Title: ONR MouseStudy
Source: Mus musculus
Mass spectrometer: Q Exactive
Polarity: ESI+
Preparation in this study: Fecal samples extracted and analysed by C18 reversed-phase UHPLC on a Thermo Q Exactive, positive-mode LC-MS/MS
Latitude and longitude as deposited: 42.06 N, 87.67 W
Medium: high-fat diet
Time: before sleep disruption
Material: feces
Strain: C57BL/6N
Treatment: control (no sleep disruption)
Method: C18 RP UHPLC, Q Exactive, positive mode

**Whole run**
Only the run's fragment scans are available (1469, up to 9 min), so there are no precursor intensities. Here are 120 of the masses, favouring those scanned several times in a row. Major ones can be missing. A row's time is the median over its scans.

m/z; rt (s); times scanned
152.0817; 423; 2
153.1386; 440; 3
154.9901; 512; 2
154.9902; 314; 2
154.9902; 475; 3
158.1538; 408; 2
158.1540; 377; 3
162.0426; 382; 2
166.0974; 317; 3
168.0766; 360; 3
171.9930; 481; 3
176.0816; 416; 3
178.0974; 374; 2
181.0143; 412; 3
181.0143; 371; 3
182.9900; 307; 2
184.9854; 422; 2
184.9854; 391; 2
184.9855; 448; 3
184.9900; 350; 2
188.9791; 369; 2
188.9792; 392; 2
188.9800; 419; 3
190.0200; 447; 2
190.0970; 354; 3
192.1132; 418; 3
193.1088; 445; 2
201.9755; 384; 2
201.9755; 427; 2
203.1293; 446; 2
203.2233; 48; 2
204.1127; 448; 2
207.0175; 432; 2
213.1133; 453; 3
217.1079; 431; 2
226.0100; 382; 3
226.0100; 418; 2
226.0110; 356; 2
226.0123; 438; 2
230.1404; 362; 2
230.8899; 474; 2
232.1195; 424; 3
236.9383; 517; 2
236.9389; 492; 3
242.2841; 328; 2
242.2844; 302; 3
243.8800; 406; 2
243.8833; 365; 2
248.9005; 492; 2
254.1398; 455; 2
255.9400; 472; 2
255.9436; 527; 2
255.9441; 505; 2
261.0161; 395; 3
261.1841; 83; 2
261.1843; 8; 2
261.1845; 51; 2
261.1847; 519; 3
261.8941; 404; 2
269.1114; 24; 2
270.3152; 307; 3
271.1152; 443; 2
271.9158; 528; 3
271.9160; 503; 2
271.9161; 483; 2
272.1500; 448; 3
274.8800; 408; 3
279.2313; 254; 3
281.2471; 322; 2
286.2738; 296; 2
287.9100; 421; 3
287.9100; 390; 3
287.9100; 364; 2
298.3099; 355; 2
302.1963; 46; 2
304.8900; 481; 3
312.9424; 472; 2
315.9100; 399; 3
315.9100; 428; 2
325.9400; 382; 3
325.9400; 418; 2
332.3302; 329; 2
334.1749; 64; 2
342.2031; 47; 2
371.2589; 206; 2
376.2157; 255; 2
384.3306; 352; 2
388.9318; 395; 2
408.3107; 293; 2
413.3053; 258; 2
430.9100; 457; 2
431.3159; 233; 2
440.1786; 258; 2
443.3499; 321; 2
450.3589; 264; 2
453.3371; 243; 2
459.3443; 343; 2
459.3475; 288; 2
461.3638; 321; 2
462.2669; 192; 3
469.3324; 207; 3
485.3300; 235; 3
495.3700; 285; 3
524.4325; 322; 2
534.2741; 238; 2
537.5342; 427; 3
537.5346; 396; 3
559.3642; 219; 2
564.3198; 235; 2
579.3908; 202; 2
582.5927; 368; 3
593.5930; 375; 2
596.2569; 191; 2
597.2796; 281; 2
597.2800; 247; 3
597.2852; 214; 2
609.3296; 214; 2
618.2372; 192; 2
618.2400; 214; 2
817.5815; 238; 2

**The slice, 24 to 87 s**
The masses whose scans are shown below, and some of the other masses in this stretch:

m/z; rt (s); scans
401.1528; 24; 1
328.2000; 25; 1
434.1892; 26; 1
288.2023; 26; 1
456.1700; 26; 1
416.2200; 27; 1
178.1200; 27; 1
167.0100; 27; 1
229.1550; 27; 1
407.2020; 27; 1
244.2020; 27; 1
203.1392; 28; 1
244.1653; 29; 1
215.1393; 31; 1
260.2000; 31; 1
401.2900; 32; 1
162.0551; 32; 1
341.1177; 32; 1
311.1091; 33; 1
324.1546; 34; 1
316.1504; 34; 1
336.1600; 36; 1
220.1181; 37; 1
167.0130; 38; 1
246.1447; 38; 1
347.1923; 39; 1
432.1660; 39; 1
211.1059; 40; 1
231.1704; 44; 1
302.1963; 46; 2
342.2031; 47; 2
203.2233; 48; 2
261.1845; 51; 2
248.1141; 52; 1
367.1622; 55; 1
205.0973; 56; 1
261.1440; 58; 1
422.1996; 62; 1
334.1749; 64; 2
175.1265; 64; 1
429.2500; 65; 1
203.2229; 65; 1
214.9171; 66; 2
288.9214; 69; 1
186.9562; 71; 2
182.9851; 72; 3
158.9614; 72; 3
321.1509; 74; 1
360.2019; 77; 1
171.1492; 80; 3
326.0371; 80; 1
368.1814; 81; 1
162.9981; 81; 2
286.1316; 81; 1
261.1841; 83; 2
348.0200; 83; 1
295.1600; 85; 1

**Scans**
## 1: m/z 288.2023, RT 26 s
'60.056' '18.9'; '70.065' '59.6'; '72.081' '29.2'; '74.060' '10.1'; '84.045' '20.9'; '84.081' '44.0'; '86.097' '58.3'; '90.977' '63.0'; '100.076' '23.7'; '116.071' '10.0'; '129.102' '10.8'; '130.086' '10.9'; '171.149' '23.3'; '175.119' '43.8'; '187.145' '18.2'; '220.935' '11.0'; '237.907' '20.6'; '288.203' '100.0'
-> Ion formula probably C12H26N5O3+. Estimated probability 0.73.
Peaks:
  288.203 C12H26N5O3+ precursor
  187.145 C9H19N2O2+
  175.119 C6H15N4O2+
  171.149 C9H19N2O+
  130.086 C6H12NO2+
  129.102 C6H13N2O+
  116.071 C5H10NO2+
  100.076 C5H10NO+
  86.097 C5H12N+
  84.081 C5H10N+
  84.045 C4H6NO+
  74.060 C3H8NO+
  72.081 C4H10N+
  70.065 C4H8N+

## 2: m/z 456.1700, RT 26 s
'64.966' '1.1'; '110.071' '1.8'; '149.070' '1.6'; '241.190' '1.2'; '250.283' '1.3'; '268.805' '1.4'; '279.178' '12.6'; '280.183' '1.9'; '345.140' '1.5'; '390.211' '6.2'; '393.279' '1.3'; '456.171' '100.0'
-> C17H31N5NaO4S2+; most likely C17H31N5O4S2 as [M+Na]+. No structure assigned. This ion alone may not settle the call. Estimated probability 0.81.
Peaks:
  456.171 C17H31N5NaO4S2+ precursor
  390.211 C17H29N5NaO4+ loss of H2S2
  279.178 C12H24N4NaO2+
  110.071 C5H8N3+

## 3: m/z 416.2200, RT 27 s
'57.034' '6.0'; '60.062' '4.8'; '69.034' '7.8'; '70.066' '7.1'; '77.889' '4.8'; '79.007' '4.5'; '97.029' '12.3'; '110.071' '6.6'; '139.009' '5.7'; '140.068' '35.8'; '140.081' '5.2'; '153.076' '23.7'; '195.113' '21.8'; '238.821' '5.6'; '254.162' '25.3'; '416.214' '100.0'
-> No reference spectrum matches. No confident formula. Low-mass fragments fit 140.081 C6H10N3O+, 110.071 C5H8N3+, 70.066 C4H8N+, 69.034 C4H5O+, 57.034 C3H5O+.

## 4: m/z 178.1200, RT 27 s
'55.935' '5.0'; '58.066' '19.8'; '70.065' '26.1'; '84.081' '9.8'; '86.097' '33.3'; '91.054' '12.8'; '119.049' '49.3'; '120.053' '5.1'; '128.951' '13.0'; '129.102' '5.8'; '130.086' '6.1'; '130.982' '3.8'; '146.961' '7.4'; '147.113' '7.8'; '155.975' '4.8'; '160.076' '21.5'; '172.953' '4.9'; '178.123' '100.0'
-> C11H16NO+; most likely C11H15NO as [M+H]+. No structure assigned. Estimated probability 0.88.
Peaks:
  178.123 C11H16NO+ precursor
  119.049 C8H7O+ loss of C3H9N
  91.054 C7H7+ loss of C4H9NO
  86.097 C5H12N+ loss of C6H4O
  84.081 C5H10N+ loss of C6H6O
  70.065 C4H8N+
  58.066 C3H8N+

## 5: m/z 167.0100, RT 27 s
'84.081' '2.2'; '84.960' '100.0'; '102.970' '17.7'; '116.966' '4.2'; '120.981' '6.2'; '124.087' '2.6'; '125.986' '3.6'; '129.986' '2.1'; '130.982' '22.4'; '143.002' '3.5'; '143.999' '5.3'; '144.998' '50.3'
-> Reads as inorganic or metal-containing ion. Estimated probability 0.80.

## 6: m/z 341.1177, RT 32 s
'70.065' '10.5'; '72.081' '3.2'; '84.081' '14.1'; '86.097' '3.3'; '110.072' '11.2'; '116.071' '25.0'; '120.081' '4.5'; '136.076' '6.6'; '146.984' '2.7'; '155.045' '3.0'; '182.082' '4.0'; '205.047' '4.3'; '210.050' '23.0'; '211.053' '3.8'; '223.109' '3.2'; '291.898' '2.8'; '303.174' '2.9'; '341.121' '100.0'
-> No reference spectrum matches. No confident formula. Low-mass fragments fit 155.045 C6H7N2O3+, 120.081 C8H10N+, 116.071 C5H10NO2+, 86.097 C5H12N+, 84.081 C5H10N+, 72.081 C4H10N+, 70.065 C4H8N+.

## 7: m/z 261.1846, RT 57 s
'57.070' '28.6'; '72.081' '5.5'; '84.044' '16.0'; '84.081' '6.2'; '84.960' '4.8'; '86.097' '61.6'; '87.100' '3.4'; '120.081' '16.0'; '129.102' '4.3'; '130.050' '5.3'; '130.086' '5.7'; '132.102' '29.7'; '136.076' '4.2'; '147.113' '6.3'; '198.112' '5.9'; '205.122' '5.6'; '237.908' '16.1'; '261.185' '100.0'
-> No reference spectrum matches. No confident formula. Low-mass fragments fit 86.097 C5H12N+, 84.081 C5H10N+, 72.081 C4H10N+, 57.070 C4H9+.

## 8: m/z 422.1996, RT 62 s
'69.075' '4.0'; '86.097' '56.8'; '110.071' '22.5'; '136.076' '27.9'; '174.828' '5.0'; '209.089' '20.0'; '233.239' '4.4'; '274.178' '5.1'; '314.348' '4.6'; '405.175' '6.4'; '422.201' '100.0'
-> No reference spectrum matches. Ranked ion formulas (unconfirmed): C16H33NNaO10+, score 0.17. Losses from the precursor: NH3 to 405.175. Low-mass fragments fit 86.097 C5H12N+.

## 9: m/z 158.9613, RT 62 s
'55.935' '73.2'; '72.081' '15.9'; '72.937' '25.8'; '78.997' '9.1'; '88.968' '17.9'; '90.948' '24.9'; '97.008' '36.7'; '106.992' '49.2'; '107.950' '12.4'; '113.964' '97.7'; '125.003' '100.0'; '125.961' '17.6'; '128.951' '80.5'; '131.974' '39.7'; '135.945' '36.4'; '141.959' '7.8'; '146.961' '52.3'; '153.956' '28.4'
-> Reads as salt cluster ion. Estimated probability 0.80.

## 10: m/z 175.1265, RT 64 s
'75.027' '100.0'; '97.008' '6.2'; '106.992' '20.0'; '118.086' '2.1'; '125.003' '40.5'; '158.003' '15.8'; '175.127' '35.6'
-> C8H19N2S+; most likely C8H18N2S as [M+H]+. No structure assigned. Estimated probability 0.73.
Peaks:
  175.127 C8H19N2S+ precursor
  75.027 C3H7S+
Chance of each structure for C8H18N2S [M+H]+:
  N-(2-methylsulfanylethyl)piperidin-4-amine, CSCCNC1CCNCC1 (0.39)
  none of these (0.61)

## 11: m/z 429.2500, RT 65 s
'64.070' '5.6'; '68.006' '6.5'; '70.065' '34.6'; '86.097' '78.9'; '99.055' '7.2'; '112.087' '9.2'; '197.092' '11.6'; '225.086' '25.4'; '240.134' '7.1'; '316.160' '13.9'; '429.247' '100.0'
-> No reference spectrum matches. Ranked ion formulas (unconfirmed): C23H33N4O4+, score 0.14. Low-mass fragments fit 86.097 C5H12N+, 70.065 C4H8N+.

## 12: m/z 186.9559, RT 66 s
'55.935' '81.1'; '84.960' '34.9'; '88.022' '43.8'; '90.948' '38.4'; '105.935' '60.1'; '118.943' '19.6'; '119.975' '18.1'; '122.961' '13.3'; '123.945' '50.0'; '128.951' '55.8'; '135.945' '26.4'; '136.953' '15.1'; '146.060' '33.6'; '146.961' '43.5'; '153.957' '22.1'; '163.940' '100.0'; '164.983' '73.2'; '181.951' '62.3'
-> Reads as inorganic or metal-containing ion. Estimated probability 0.80.

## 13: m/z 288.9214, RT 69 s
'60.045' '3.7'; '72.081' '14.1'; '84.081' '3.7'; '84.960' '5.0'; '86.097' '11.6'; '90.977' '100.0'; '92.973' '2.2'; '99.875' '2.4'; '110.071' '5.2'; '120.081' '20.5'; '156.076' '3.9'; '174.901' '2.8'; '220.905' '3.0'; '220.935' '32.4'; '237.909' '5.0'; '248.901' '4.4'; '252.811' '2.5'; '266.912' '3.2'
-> Reads as inorganic or metal-containing ion. Estimated probability 0.80.

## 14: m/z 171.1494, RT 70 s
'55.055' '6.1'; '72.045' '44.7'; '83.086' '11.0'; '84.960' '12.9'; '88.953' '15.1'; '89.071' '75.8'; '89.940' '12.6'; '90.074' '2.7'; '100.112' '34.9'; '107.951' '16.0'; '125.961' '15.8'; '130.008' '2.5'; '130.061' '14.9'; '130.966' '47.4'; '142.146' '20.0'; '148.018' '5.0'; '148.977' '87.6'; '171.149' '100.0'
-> C9H19N2O+; most likely C9H18N2O as [M+H]+. No structure assigned.

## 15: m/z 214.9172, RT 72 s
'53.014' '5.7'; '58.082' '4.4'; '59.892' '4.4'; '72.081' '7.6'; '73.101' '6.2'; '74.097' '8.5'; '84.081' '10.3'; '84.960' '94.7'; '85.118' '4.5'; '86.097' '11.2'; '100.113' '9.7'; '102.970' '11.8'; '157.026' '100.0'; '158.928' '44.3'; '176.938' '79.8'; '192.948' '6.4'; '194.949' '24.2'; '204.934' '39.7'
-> Reads as inorganic or metal-containing ion. Estimated probability 0.80.

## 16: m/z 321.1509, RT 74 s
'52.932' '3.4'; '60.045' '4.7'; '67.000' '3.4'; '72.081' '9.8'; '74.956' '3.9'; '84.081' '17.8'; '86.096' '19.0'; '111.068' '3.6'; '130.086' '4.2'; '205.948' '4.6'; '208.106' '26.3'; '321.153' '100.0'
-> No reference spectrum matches. No confident formula. Low-mass fragments fit 86.096 C5H12N+, 84.081 C5H10N+, 72.081 C4H10N+, 60.045 C2H6NO+.

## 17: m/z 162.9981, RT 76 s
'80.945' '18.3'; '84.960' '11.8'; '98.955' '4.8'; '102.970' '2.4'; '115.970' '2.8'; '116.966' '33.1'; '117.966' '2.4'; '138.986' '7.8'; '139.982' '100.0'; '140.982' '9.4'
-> Reads as inorganic or metal-containing ion. Estimated probability 0.80.

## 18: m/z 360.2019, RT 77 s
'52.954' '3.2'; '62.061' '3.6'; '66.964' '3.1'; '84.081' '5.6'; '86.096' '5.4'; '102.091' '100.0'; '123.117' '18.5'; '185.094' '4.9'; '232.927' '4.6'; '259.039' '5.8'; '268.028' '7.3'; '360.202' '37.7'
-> C17H30NO7+; most likely C17H29NO7 as [M+H]+. No structure assigned. Estimated probability 0.89.
Peaks:
  360.202 C17H30NO7+ precursor
  123.117 C9H15+
  102.091 C5H12NO+
  86.096 C5H12N+
  84.081 C5H10N+
Chance of each structure for C17H29NO7 [M+H]+:
  CC1(C)CC(OC(=O)CC(CC(=O)O)C(=O)O)CC(C)(C)N1CCO (in silico) (0.13)
  none of these (0.87)

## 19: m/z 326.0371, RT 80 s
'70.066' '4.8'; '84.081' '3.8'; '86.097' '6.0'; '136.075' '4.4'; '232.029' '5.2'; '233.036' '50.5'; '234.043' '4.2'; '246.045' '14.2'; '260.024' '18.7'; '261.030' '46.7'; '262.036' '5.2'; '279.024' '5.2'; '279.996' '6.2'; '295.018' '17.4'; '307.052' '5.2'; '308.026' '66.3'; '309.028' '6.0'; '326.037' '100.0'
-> [M+H]+ of C11H11N5O3S2, probably Urothion, CSc1c(C(O)CO)sc2nc3nc(N)[nH]c(=O)c3nc12. Estimated probability 0.77.
Peaks:
  326.037 C11H12N5O3S2+ precursor
  308.026 C11H10N5O2S2+ loss of H2O
  295.018 C10H9N5O2S2+•
  279.996 C9H6N5O2S2+ loss of C2H6O
  261.030 C10H7N5O2S+•
  260.024 C10H6N5O2S+
  246.045 C10H8N5OS+ loss of CH4O2S
  233.036 C9H7N5OS+•
  232.029 C9H6N5OS+ loss of C2H6O2S
  136.075 C8H10NO+
  70.066 C4H8N+
Chance of each structure for C11H11N5O3S2 [M+H]+:
  Urothion, CSc1c(C(O)CO)sc2nc3nc(N)[nH]c(=O)c3nc12 (0.77)
  none of these (0.23)

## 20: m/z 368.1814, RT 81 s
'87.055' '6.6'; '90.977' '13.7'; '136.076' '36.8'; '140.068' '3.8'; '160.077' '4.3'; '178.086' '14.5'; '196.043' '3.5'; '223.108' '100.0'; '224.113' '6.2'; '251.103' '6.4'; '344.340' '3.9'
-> Likely Ser-Tyr-Val, CC(C)C(NC(=O)C(Cc1ccc(O)cc1)NC(=O)C(N)CO)C(=O)O or a close isomer (C17H25N3O6, [M+H]+). Estimated probability 0.73. Likely class: Carboxylic acids and derivatives.
Peaks:
  251.103 C12H15N2O4+
  223.108 C11H15N2O3+
  178.086 C10H12NO2+
  160.077 C10H10NO+
  136.076 C8H10NO+
  87.055 C3H7N2O+

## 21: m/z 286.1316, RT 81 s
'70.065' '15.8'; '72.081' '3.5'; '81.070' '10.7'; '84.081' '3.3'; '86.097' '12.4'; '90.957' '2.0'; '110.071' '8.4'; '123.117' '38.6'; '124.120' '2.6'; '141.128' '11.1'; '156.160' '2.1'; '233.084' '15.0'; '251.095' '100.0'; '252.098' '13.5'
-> Ion formula probably C10H24NO6S+. Estimated probability 0.70.
Peaks:
  251.095 C10H19O5S+ loss of H2O + NH3
  233.084 C10H17O4S+ loss of 2 H2O + NH3
  141.128 C9H17O+
  123.117 C9H15+
  81.070 C6H9+

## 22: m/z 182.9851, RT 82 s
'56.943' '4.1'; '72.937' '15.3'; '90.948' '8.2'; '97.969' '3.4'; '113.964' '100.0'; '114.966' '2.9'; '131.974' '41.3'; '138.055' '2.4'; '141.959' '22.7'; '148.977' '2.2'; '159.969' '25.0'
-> Reads as inorganic or metal-containing ion. Estimated probability 0.80.

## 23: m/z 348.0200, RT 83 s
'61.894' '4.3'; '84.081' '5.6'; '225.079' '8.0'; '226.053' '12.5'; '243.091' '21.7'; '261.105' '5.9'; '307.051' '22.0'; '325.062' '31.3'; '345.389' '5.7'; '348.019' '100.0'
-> Elutes with scan 19, and the two masses fit one molecule, C11H11N5O3S2, as [M+H]+ there and [M+Na]+ here. The ion is then C11H11N5NaO3S2+.

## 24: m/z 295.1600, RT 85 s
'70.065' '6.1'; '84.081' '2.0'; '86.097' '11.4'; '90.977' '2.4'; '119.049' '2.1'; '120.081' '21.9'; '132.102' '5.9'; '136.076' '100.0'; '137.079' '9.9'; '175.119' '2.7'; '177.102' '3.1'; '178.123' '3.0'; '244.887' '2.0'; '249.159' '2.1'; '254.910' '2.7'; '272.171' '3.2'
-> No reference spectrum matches. No confident formula. Low-mass fragments fit 120.081 C8H10N+, 86.097 C5H12N+, 70.065 C4H8N+.

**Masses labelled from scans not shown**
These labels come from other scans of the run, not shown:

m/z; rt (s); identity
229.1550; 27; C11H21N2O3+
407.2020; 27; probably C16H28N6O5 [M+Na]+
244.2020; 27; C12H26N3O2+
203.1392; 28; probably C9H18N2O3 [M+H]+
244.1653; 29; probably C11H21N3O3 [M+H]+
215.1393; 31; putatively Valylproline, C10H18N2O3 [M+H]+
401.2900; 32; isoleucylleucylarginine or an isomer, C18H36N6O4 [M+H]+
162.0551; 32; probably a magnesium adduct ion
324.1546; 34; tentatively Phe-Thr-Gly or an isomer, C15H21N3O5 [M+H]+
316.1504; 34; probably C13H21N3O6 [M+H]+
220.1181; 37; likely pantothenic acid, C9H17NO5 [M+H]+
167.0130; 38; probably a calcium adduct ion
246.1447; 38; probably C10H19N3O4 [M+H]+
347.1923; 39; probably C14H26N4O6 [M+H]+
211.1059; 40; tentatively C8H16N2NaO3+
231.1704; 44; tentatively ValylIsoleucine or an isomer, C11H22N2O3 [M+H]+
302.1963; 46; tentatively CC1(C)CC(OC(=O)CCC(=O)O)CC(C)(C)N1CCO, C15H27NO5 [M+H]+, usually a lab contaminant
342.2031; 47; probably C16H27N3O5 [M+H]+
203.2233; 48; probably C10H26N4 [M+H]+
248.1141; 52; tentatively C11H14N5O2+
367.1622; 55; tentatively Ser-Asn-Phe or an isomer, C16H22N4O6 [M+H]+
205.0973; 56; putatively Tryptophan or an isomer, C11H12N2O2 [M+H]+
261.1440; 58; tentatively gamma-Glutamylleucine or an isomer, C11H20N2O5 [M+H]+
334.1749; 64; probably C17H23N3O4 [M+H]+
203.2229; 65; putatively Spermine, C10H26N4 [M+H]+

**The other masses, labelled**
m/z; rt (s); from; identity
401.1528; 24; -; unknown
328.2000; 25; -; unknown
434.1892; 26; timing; probably [M+H]+ of the molecule that gives 456.1700 (C17H31N5O4S2)
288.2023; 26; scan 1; tentatively C12H26N5O3+
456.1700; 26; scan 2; probably C17H31N5O4S2 [M+Na]+
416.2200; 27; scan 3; unknown
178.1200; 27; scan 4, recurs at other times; probably C11H15NO [M+H]+ (perhaps background, or a peak's tail)
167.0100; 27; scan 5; probably an inorganic or metal-containing ion
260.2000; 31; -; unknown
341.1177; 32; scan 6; unknown
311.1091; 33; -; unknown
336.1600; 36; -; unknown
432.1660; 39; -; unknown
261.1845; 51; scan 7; unknown
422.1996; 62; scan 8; unknown
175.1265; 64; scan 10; probably C8H18N2S [M+H]+
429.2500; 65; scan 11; unknown
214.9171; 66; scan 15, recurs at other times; probably an inorganic or metal-containing ion (perhaps background, or a peak's tail)
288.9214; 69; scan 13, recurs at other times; probably an inorganic or metal-containing ion (perhaps background, or a peak's tail)
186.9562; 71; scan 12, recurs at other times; probably an inorganic or metal-containing ion (perhaps background, or a peak's tail)
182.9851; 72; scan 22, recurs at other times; probably an inorganic or metal-containing ion (perhaps background, or a peak's tail)
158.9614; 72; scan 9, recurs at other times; probably a salt cluster ion (perhaps background, or a peak's tail)
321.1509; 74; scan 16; unknown
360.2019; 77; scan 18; probably C17H29NO7 [M+H]+
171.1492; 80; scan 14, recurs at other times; probably C9H18N2O [M+H]+ (perhaps background, or a peak's tail)
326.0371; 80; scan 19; likely Urothion, C11H11N5O3S2 [M+H]+
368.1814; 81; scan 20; likely Ser-Tyr-Val or an isomer, C17H25N3O6 [M+H]+
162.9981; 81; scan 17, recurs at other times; probably an inorganic or metal-containing ion (perhaps background, or a peak's tail)
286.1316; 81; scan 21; tentatively C10H24NO6S+
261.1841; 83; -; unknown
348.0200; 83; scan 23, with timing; probably [M+Na]+ of the molecule that gives 326.0371 (likely Urothion)
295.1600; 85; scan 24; unknown

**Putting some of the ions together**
- At 26 s, 2 masses probably come from one molecule, C17H31N5O4S2: 456.1700 [M+Na]+ and 434.1892 [M+H]+.
- At 80 s, 2 masses probably come from one molecule, likely Urothion (C11H11N5O3S2): 326.0371 [M+H]+ and 348.0200 [M+Na]+.